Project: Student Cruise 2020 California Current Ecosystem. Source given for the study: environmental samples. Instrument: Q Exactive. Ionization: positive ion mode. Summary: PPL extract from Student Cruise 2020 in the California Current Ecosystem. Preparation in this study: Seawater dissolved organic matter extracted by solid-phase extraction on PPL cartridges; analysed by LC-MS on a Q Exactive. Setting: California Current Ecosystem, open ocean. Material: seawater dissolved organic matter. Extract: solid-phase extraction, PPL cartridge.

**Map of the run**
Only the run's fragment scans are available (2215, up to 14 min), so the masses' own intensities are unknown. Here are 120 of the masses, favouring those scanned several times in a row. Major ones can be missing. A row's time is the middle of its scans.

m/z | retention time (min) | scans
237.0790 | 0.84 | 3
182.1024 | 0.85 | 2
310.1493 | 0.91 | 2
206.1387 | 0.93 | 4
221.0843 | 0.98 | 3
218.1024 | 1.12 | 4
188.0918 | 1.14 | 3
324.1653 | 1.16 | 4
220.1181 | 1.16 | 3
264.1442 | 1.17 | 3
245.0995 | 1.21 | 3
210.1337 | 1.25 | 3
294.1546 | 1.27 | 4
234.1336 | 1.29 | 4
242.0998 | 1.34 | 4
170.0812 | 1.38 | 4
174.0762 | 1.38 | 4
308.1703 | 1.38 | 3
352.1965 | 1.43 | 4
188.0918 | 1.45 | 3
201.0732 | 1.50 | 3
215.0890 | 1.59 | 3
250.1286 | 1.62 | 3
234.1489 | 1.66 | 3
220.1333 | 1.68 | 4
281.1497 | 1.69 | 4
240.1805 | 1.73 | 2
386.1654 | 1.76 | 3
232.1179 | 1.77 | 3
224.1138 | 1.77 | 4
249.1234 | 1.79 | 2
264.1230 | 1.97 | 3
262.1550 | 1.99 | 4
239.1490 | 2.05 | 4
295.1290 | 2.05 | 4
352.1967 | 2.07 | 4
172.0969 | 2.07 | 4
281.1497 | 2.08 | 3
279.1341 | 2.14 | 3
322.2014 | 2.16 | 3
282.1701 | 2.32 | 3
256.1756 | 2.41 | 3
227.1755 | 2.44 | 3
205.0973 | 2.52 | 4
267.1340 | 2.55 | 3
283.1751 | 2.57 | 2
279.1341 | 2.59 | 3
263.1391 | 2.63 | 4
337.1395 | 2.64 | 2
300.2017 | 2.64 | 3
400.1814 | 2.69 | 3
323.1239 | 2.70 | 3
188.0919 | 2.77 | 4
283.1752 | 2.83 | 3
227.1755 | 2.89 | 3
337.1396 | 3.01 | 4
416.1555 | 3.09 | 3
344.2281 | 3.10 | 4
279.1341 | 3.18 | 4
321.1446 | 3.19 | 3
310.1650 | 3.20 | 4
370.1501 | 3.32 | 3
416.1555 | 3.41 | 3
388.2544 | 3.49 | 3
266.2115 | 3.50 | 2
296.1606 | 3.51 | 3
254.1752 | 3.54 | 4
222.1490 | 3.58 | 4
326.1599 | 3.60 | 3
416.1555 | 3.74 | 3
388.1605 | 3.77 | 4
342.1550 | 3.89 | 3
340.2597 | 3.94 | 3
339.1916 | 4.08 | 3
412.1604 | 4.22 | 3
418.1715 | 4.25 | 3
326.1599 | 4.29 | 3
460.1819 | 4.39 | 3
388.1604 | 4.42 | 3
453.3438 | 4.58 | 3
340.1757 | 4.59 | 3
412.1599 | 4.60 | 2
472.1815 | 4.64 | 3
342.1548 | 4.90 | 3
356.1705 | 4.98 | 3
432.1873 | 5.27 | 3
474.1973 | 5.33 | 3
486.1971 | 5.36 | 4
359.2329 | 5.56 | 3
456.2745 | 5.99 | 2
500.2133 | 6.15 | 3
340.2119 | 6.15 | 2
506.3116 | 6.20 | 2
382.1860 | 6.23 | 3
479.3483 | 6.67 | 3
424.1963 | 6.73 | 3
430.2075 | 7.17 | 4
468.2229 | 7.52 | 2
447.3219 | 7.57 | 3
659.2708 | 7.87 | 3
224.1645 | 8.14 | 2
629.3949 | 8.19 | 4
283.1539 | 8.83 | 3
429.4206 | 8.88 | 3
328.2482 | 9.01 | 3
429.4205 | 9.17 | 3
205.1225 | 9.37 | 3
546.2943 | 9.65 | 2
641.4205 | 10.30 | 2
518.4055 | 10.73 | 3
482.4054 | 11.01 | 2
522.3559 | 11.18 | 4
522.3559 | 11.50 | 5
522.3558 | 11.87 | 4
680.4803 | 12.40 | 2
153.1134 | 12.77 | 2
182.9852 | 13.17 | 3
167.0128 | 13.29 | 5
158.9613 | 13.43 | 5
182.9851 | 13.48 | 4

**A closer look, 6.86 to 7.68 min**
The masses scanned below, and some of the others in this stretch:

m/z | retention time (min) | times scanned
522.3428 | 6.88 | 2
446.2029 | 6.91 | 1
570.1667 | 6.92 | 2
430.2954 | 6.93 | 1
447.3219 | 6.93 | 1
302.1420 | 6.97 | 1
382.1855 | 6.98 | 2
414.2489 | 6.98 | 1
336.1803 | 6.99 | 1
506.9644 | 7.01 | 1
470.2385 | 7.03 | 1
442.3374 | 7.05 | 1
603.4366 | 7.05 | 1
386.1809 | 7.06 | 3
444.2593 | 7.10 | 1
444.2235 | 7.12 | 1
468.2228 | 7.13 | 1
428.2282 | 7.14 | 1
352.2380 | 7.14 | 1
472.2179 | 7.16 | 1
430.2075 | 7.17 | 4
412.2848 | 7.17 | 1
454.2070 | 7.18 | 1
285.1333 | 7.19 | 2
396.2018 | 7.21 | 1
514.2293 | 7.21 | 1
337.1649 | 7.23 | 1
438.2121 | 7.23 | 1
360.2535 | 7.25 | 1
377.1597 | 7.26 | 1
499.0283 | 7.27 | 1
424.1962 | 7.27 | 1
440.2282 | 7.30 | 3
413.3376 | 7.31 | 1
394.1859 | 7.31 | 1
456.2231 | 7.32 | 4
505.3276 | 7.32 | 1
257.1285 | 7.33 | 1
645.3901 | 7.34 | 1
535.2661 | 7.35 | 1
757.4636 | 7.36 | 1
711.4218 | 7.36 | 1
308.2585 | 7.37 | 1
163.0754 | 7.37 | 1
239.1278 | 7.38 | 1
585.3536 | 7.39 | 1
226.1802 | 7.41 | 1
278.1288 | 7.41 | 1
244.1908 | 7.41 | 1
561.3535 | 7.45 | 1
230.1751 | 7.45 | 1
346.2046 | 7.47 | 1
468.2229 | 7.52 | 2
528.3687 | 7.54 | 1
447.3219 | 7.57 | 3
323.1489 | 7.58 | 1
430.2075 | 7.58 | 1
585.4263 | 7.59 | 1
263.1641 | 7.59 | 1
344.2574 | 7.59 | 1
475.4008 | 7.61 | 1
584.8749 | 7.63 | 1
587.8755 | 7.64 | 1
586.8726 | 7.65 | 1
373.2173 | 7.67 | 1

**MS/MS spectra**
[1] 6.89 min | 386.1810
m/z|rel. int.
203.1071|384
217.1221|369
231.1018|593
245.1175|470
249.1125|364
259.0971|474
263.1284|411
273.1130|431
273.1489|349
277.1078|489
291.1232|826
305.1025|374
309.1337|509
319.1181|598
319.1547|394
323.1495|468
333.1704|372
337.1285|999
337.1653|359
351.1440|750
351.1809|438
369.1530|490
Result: Likely formula C18H24O8 ([M+NH4]+, ion C18H28NO8+). (p = 0.97).
Fragment ions: m/z 203.1071 C13H15O2+ | m/z 245.1175 C15H17O3+ | m/z 249.1125 C14H17O4+ | m/z 259.0971 C15H15O4+ | m/z 263.1284 C15H19O4+ | m/z 273.1130 C16H17O4+ | m/z 273.1489 C17H21O3+ | m/z 277.1078 C15H17O5+ | m/z 291.1232 C16H19O5+ | m/z 305.1025 C16H17O6+ | m/z 309.1337 C16H21O6+ (loss of C2H7NO2) | m/z 319.1181 C17H19O6+ | m/z 323.1495 C17H23O6+ (loss of CH5NO2) | m/z 337.1285 C17H21O7+ | m/z 351.1440 C18H23O7+ (loss of H2O + NH3)

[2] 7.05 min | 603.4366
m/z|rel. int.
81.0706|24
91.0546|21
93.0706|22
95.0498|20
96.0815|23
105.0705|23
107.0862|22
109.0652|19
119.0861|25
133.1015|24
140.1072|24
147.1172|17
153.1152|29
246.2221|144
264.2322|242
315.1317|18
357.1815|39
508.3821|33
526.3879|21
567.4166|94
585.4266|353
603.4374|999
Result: Ion formula C35H59N2O6+; adduct and structure open. (p = 0.98).
Fragment ions: m/z 81.0706 C6H9+ | m/z 91.0546 C7H7+ | m/z 93.0706 C7H9+ | m/z 95.0498 C6H7O+ | m/z 96.0815 C6H10N+ | m/z 105.0705 C8H9+ | m/z 107.0862 C8H11+ | m/z 109.0652 C7H9O+ | m/z 119.0861 C9H11+ | m/z 133.1015 C10H13+ | m/z 140.1072 C8H14NO+ | m/z 147.1172 C11H15+ | m/z 246.2221 C17H28N+ | m/z 264.2322 C17H30NO+ | m/z 567.4166 C35H55N2O4+ (loss of 2 H2O) | m/z 585.4266 C35H57N2O5+ (loss of H2O) | m/z 603.4374 C35H59N2O6+ precursor

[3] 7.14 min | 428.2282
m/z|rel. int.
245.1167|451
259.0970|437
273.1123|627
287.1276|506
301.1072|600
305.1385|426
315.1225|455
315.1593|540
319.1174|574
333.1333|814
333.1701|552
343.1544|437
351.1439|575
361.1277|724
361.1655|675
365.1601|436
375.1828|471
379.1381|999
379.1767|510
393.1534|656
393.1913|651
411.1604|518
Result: Likely formula C21H30O8 ([M+NH4]+, ion C21H34NO8+).

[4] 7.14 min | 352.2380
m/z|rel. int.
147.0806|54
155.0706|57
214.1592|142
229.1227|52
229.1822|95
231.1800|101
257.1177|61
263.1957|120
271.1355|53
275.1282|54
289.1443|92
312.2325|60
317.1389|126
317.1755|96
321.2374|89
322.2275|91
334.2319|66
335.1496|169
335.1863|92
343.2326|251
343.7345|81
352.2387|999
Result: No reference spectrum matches. No confident formula. Precursor loses CH2O to 322.2275. By mass alone: 147.0806 C10H11O+.

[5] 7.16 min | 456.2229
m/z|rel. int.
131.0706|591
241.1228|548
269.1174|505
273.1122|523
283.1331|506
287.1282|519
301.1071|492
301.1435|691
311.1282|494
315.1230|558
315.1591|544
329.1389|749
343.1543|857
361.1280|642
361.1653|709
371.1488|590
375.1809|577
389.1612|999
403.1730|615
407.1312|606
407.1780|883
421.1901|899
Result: Likely formula C22H30O9 ([M+NH4]+, ion C22H34NO9+).

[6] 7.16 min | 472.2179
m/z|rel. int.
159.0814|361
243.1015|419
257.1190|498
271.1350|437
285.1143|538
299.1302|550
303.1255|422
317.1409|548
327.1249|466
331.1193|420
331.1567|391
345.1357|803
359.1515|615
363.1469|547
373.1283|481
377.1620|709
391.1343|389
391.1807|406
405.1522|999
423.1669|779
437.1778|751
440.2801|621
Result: Likely formula C22H30O10 ([M+NH4]+, ion C22H34NO10+).

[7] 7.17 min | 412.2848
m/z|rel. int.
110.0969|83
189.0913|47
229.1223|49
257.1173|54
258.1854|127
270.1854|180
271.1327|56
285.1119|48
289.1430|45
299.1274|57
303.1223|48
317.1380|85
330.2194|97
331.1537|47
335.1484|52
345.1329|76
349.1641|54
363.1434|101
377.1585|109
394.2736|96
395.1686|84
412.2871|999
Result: Tentative composition C26H38NO3+.

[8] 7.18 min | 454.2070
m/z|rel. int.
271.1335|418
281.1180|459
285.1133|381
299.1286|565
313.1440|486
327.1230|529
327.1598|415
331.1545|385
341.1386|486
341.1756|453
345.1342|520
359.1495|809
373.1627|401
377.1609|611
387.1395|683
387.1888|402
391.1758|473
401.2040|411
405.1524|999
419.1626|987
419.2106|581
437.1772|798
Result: Likely formula C22H28O9 ([M+NH4]+, ion C22H32NO9+). (p = 0.98).
Fragment ions: m/z 271.1335 C17H19O3+ | m/z 313.1440 C19H21O4+ | m/z 327.1230 C19H19O5+ | m/z 327.1598 C20H23O4+ | m/z 331.1545 C19H23O5+ | m/z 341.1386 C20H21O5+ | m/z 341.1756 C21H25O4+ | m/z 345.1342 C19H21O6+ | m/z 359.1495 C20H23O6+ | m/z 377.1609 C20H25O7+ (loss of C2H7NO2) | m/z 391.1758 C21H27O7+ (loss of CH5NO2)

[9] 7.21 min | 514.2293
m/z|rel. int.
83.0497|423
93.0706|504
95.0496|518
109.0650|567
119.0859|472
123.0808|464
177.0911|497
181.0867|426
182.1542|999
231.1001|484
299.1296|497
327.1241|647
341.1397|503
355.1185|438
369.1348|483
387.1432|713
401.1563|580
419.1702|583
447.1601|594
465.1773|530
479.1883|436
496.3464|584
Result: Ion formula C24H36NO11+; adduct and structure open. (p = 0.97).
Fragment ions: m/z 83.0497 C5H7O+ | m/z 93.0706 C7H9+ | m/z 95.0496 C6H7O+ | m/z 109.0650 C7H9O+ | m/z 119.0859 C9H11+ | m/z 123.0808 C8H11O+ | m/z 177.0911 C11H13O2+ | m/z 181.0867 C10H13O3+ | m/z 182.1542 C11H20NO+ | m/z 369.1348 C21H21O6+ | m/z 419.1702 C22H27O8+ | m/z 465.1773 C23H29O10+

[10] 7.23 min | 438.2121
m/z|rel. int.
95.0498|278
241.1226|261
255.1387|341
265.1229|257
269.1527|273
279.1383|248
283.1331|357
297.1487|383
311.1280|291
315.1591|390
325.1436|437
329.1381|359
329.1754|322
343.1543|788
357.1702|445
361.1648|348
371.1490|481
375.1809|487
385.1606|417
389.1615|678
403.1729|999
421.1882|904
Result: Ion formula C22H32NO8+; adduct and structure open. (p = 1.00). Class: Prenol lipids.
Fragment ions: m/z 95.0498 C6H7O+ | m/z 241.1226 C16H17O2+ | m/z 255.1387 C17H19O2+ | m/z 279.1383 C19H19O2+ | m/z 297.1487 C19H21O3+ | m/z 311.1280 C19H19O4+ | m/z 325.1436 C20H21O4+ | m/z 329.1754 C20H25O4+ | m/z 343.1543 C20H23O5+ | m/z 357.1702 C21H25O5+ | m/z 361.1648 C20H25O6+ (loss of C2H7NO2) | m/z 371.1490 C21H23O6+ | m/z 375.1809 C21H27O6+ (loss of CH5NO2) | m/z 389.1615 C21H25O7+ | m/z 421.1882 C22H29O8+ (loss of NH3)

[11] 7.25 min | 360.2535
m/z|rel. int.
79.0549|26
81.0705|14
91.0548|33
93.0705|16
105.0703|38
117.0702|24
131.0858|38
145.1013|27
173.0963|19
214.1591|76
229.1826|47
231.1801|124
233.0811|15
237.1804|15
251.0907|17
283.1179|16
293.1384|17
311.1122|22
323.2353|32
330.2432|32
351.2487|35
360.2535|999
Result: Likely formula C22H33NO3 ([M+H]+, ion C22H34NO3+). (p = 0.85).
Fragment ions: m/z 79.0549 C6H7+ | m/z 81.0705 C6H9+ | m/z 91.0548 C7H7+ | m/z 93.0705 C7H9+ | m/z 105.0703 C8H9+ | m/z 117.0702 C9H9+ | m/z 131.0858 C10H11+ | m/z 145.1013 C11H13+ | m/z 173.0963 C12H13O+ | m/z 214.1591 C15H20N+ | m/z 229.1826 C16H23N+• | m/z 330.2432 C21H32NO2+ (loss of CH2O) | m/z 360.2535 C22H34NO3+ precursor

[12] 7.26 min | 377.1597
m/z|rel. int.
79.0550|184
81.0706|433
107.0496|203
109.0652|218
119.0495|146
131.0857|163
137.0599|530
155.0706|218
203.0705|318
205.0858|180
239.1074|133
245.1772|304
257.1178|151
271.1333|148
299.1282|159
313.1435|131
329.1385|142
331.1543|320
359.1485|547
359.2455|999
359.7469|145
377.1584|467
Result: Ion formula C20H25O7+; adduct and structure open. May be an in-source fragment. (p = 1.00).
Fragment ions: m/z 79.0550 C6H7+ | m/z 81.0706 C6H9+ | m/z 107.0496 C7H7O+ | m/z 109.0652 C7H9O+ | m/z 119.0495 C8H7O+ | m/z 131.0857 C10H11+ | m/z 137.0599 C8H9O2+ | m/z 155.0706 C8H11O3+ | m/z 203.0705 C12H11O3+ | m/z 205.0858 C12H13O3+ | m/z 239.1074 C16H15O2+ | m/z 257.1178 C16H17O3+ | m/z 271.1333 C17H19O3+ | m/z 299.1282 C18H19O4+ (loss of C2H6O3) | m/z 313.1435 C19H21O4+ (loss of CH2O2 + H2O) | m/z 329.1385 C19H21O5+ (loss of CH4O2) | m/z 331.1543 C19H23O5+ (loss of CH2O2) | m/z 377.1584 C20H25O7+ precursor

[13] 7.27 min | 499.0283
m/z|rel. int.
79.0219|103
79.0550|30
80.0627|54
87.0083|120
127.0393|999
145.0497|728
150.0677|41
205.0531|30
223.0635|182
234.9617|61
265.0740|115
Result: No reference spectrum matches. No confident formula. By mass alone: 127.0393 C6H7O3+, 87.0083 C3H3O3+.

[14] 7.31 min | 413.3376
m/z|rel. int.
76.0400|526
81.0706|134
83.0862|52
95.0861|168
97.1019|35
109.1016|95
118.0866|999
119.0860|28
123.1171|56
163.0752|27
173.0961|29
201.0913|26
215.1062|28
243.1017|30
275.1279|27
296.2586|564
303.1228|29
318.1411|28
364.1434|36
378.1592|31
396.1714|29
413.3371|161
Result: Likely formula C23H44N2O4 ([M+H]+, ion C23H45N2O4+). (p = 0.87). Class: Carboxylic acids and derivatives.
Fragment ions: m/z 76.0400 C2H6NO2+ | m/z 81.0706 C6H9+ | m/z 83.0862 C6H11+ | m/z 95.0861 C7H11+ | m/z 109.1016 C8H13+ | m/z 118.0866 C5H12NO2+ | m/z 123.1171 C9H15+ | m/z 296.2586 C18H34NO2+ | m/z 413.3371 C23H45N2O4+ precursor

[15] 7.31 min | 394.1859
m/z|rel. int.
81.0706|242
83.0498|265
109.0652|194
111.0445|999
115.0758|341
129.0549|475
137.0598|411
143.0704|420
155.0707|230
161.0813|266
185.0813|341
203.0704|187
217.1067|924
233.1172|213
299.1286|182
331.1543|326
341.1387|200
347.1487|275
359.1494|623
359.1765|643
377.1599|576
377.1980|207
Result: Tentatively Ailanthone, C=C1C(O)C2(O)OCC34C(CC5C(C)=CC(=O)C(O)C5(C)C23)OC(=O)CC14 or a related isomer (C20H24O7, [M+NH4]+). (p = 0.56).
Chance of each structure for C20H24O7 [M+NH4]+: 0.13 Ailanthone, C=C1C(O)C2(O)OCC34C(CC5C(C)=CC(=O)C(O)C5(C)C23)OC(=O)CC14 | 0.87 something else
Fragment ions: m/z 81.0706 C6H9+ | m/z 83.0498 C5H7O+ | m/z 109.0652 C7H9O+ | m/z 111.0445 C6H7O2+ | m/z 115.0758 C6H11O2+ | m/z 129.0549 C6H9O3+ | m/z 137.0598 C8H9O2+ | m/z 143.0704 C7H11O3+ | m/z 155.0707 C8H11O3+ | m/z 161.0813 C7H13O4+ | m/z 185.0813 C9H13O4+ | m/z 203.0704 C12H11O3+ | m/z 233.1172 C14H17O3+ | m/z 299.1286 C18H19O4+ | m/z 331.1543 C19H23O5+ (loss of CH5NO2) | m/z 341.1387 C20H21O5+ (loss of 2 H2O + NH3) | m/z 359.1494 C20H23O6+ (loss of H2O + NH3) | m/z 377.1599 C20H25O7+ (loss of NH3)

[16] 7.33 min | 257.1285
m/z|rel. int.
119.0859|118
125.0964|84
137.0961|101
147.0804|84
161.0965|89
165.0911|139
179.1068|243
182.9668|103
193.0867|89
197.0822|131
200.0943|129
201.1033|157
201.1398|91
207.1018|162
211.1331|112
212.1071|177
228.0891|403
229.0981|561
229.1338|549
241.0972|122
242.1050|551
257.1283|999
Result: Ion formula C15H17N2O2+; adduct and structure open. (p = 1.00).
Fragment ions: m/z 119.0859 C9H11+ | m/z 125.0964 C8H13O+ | m/z 137.0961 C9H13O+ | m/z 147.0804 C10H11O+ | m/z 161.0965 C11H13O+ (loss of C4H4N2O) | m/z 165.0911 C10H13O2+ (loss of C5H4N2) | m/z 179.1068 C11H15O2+ (loss of C4H2N2) | m/z 200.0943 C12H12N2O+• | m/z 201.1033 C12H13N2O+ (loss of C3H4O) | m/z 201.1398 C13H17N2+ (loss of C2O2) | m/z 212.1071 C14H14NO+ (loss of CH3NO) | m/z 229.0981 C13H13N2O2+ (loss of C2H4) | m/z 229.1338 C14H17N2O+ (loss of CO) | m/z 241.0972 C14H13N2O2+ (loss of CH4) | m/z 242.1050 C14H14N2O2+• | m/z 257.1283 C15H17N2O2+ precursor

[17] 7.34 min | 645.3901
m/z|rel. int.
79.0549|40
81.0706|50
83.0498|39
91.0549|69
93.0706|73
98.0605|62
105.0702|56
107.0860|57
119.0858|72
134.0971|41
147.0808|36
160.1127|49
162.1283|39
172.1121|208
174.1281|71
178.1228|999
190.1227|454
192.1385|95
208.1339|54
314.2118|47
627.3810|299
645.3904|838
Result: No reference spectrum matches. Candidate ion formulas, none certain: C39H53N2O6+, score 0.82. Top candidate: [M+H]+ of C39H52N2O6. Under C39H53N2O6+: fragment formulas: 627.3810 C39H51N2O5+, 314.2118 C20H28NO2+, 208.1339 C12H18NO2+, 192.1385 C12H18NO+, 190.1227 C12H16NO+, 178.1228 C11H16NO+, 174.1281 C12H16N+, 172.1121 C12H14N+, 160.1127 C11H14N+, 134.0971 C9H12N+, 119.0858 C9H11+, 107.0860 C8H11+, 105.0702 C8H9+, 98.0605 C5H8NO+, 93.0706 C7H9+, 91.0549 C7H7+, 81.0706 C6H9+. Precursor loses H2O to 627.3810.

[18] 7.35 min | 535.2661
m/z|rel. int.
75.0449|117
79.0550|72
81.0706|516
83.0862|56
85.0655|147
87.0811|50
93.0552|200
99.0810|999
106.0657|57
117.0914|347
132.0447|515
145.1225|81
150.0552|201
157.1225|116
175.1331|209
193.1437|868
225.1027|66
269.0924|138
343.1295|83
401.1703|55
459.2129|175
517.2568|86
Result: Likely formula C27H38N2O9 ([M+H]+, ion C27H39N2O9+). (p = 0.76).
Fragment ions: m/z 75.0449 C3H7O2+ | m/z 79.0550 C6H7+ | m/z 81.0706 C6H9+ | m/z 83.0862 C6H11+ | m/z 85.0655 C5H9O+ | m/z 87.0811 C5H11O+ | m/z 93.0552 C3H9O3+ | m/z 99.0810 C6H11O+ | m/z 106.0657 C7H8N+ | m/z 117.0914 C6H13O2+ | m/z 132.0447 C8H6NO+ | m/z 145.1225 C8H17O2+ | m/z 150.0552 C8H8NO2+ | m/z 157.1225 C9H17O2+ | m/z 175.1331 C9H19O3+ | m/z 193.1437 C9H21O4+ | m/z 225.1027 C14H13N2O+ | m/z 269.0924 C15H13N2O3+ | m/z 343.1295 C18H19N2O5+ | m/z 459.2129 C24H31N2O7+ (loss of C3H8O2) | m/z 517.2568 C27H37N2O8+ (loss of H2O)

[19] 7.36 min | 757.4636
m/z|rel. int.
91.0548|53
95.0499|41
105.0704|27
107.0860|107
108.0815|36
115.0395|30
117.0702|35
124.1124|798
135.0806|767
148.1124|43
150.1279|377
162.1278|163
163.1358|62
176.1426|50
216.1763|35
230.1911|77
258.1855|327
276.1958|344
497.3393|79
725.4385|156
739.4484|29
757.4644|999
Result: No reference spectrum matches. Candidate ion formulas, none certain: C42H65N2O10+, score 0.17. Precursor loses CH4O to 725.4385. By mass alone: 162.1278 C11H16N+, 150.1279 C10H16N+, 148.1124 C10H14N+, 135.0806 C9H11O+, 124.1124 C8H14N+, 107.0860 C8H11+, 95.0499 C6H7O+, 91.0548 C7H7+.

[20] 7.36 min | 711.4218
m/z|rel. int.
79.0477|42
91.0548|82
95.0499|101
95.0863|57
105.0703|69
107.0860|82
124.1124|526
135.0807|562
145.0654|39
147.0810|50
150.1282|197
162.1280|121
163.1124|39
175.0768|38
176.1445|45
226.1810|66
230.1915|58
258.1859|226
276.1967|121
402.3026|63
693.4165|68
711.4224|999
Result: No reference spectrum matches. Candidate ion formulas, none certain: C40H59N2O9+, score 0.33. By mass alone: 163.1124 C11H15O+, 162.1280 C11H16N+, 150.1282 C10H16N+, 135.0807 C9H11O+, 124.1124 C8H14N+, 107.0860 C8H11+, 105.0703 C8H9+, 95.0863 C7H11+, 95.0499 C6H7O+, 91.0548 C7H7+.

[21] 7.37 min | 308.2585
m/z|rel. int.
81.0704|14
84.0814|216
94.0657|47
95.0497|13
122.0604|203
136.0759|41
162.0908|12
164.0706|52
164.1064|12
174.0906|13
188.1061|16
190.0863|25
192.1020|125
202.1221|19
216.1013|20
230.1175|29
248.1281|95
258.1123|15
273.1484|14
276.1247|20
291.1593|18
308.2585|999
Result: Tentative composition C19H34NO2+. (p = 0.72).
Fragment ions: m/z 81.0704 C6H9+ | m/z 84.0814 C5H10N+ | m/z 94.0657 C6H8N+ | m/z 95.0497 C6H7O+ | m/z 122.0604 C7H8NO+ | m/z 136.0759 C8H10NO+ | m/z 308.2585 C19H34NO2+ precursor

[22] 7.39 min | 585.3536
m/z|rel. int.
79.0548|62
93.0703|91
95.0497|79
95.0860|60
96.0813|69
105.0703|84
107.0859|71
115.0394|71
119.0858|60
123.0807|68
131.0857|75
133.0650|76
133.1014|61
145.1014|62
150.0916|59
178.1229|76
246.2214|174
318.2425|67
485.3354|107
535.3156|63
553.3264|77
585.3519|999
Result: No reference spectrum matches. No confident formula. By mass alone: 150.0916 C9H12NO+, 145.1014 C11H13+, 133.1014 C10H13+, 131.0857 C10H11+, 123.0807 C8H11O+, 119.0858 C9H11+, 115.0394 C5H7O3+, 107.0859 C8H11+, 105.0703 C8H9+, 96.0813 C6H10N+, 95.0860 C7H11+, 95.0497 C6H7O+, 93.0703 C7H9+, 79.0548 C6H7+.

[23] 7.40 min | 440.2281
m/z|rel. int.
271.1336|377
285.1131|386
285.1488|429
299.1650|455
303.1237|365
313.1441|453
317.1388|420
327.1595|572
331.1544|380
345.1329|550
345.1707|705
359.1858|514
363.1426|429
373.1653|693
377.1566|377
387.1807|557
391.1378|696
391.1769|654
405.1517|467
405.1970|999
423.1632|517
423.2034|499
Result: Likely formula C22H30O8 ([M+NH4]+, ion C22H34NO8+).

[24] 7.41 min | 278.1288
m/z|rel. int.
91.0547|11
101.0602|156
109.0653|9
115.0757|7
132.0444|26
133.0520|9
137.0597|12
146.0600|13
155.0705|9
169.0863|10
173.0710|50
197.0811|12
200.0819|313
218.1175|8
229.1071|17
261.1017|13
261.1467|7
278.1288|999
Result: Tentatively Coelenteramine, Nc1ncc(-c2ccc(O)cc2)nc1Cc1ccccc1 (C17H15N3O, [M+H]+). (p = 0.68).
Chance of each structure for C17H15N3O [M+H]+: 0.68 Coelenteramine, Nc1ncc(-c2ccc(O)cc2)nc1Cc1ccccc1 | 0.32 something else
Fragment ions: m/z 132.0444 C8H6NO+ | m/z 146.0600 C9H8NO+ | m/z 173.0710 C10H9N2O+ | m/z 200.0819 C11H10N3O+ (loss of C6H6) | m/z 278.1288 C17H16N3O+ precursor

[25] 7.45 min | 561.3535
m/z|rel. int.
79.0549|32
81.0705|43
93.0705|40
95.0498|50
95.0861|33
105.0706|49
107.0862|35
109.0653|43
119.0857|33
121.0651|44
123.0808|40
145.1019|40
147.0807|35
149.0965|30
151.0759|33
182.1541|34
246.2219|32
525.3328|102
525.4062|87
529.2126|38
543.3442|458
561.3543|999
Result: Likely formula C31H48N2O7 ([M+H]+, ion C31H49N2O7+). (p = 0.77).
Fragment ions: m/z 79.0549 C6H7+ | m/z 81.0705 C6H9+ | m/z 93.0705 C7H9+ | m/z 95.0498 C6H7O+ | m/z 95.0861 C7H11+ | m/z 105.0706 C8H9+ | m/z 107.0862 C8H11+ | m/z 109.0653 C7H9O+ | m/z 119.0857 C9H11+ | m/z 121.0651 C8H9O+ | m/z 123.0808 C8H11O+ | m/z 145.1019 C11H13+ | m/z 147.0807 C10H11O+ | m/z 149.0965 C10H13O+ | m/z 151.0759 C9H11O2+ | m/z 182.1541 C11H20NO+ | m/z 246.2219 C17H28N+ | m/z 525.3328 C31H45N2O5+ (loss of 2 H2O) | m/z 543.3442 C31H47N2O6+ (loss of H2O) | m/z 561.3543 C31H49N2O7+ precursor

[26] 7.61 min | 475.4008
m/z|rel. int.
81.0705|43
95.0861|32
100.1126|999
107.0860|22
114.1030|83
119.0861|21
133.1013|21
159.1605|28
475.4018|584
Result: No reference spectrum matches. Candidate ion formulas, none certain: C28H51N4O2+, score 0.41. By mass alone: 114.1030 C5H12N3+, 100.1126 C6H14N+.

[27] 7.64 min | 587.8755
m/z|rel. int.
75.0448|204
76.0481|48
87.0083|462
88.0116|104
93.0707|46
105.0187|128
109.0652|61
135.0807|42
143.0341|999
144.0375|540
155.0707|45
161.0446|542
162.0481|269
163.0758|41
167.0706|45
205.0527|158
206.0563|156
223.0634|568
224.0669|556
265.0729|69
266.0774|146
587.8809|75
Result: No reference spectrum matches. No confident formula. By mass alone: 109.0652 C7H9O+, 105.0187 C3H5O4+, 87.0083 C3H3O3+, 75.0448 C3H7O2+.

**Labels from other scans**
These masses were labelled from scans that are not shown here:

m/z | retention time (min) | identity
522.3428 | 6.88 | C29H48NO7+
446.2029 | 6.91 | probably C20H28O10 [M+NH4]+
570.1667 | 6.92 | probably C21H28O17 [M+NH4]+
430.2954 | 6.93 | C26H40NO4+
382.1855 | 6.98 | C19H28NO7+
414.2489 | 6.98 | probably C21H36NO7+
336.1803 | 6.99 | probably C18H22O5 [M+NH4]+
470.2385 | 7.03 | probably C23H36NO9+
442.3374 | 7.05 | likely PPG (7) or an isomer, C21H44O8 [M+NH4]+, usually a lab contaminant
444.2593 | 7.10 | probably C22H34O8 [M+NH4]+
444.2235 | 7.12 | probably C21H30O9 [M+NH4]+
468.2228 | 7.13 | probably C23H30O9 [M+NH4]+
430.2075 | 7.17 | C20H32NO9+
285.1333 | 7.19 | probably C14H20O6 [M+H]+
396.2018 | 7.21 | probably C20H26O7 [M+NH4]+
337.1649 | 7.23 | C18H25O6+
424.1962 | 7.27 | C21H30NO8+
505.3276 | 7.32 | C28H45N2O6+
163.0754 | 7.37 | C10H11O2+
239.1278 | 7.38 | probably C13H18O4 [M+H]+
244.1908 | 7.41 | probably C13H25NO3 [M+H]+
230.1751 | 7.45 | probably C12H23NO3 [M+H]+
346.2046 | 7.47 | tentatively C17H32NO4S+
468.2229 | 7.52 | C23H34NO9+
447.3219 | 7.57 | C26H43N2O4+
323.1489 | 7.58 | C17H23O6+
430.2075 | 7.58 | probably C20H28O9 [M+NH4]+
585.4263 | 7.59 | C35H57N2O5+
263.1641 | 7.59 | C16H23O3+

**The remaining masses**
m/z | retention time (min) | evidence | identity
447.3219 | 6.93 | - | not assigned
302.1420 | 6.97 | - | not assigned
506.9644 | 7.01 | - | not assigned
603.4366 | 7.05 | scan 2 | C35H59N2O6+
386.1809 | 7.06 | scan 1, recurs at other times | probably C18H24O8 [M+NH4]+ (perhaps background, or a peak's tail)
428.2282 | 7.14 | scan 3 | probably C21H30O8 [M+NH4]+
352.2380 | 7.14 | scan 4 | not assigned
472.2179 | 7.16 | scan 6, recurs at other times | probably C22H30O10 [M+NH4]+ (perhaps background, or a peak's tail)
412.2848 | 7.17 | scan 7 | tentatively C26H38NO3+
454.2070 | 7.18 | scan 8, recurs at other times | probably C22H28O9 [M+NH4]+ (perhaps background, or a peak's tail)
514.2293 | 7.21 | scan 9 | C24H36NO11+
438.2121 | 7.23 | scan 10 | C22H32NO8+
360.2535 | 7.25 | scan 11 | probably C22H33NO3 [M+H]+
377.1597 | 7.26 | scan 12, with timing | probably [M+H]+ of the molecule that gives 394.1859 (tentatively Ailanthone or an isomer)
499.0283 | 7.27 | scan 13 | not assigned
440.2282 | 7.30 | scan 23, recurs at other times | probably C22H30O8 [M+NH4]+ (perhaps background, or a peak's tail)
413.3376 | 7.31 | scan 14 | probably C23H44N2O4 [M+H]+
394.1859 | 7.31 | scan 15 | tentatively Ailanthone or an isomer, C20H24O7 [M+NH4]+
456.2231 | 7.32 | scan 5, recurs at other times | probably C22H30O9 [M+NH4]+ (perhaps background, or a peak's tail)
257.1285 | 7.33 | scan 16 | C15H17N2O2+
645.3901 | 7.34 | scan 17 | not assigned
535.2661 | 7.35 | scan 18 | probably C27H38N2O9 [M+H]+
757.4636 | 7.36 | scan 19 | not assigned
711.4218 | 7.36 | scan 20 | not assigned
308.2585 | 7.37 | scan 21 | tentatively C19H34NO2+
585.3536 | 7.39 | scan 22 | not assigned
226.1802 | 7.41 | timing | probably [M+H-H2O]+ of the molecule that gives 244.1908 (C13H25NO3)
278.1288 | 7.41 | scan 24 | tentatively Coelenteramine, C17H15N3O [M+H]+
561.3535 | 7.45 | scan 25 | probably C31H48N2O7 [M+H]+
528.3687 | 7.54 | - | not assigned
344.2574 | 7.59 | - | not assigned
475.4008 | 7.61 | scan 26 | not assigned
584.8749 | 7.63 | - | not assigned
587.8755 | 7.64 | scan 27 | not assigned
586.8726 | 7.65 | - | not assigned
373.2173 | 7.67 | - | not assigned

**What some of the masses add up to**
- At 7.31 min, 2 masses probably come from one molecule, tentatively Ailanthone or an isomer (C20H24O7): 394.1859 [M+NH4]+ and 377.1597 [M+H]+.
- At 7.41 min, 2 masses probably come from one molecule, C13H25NO3: 244.1908 [M+H]+ and 226.1802 [M+H-H2O]+.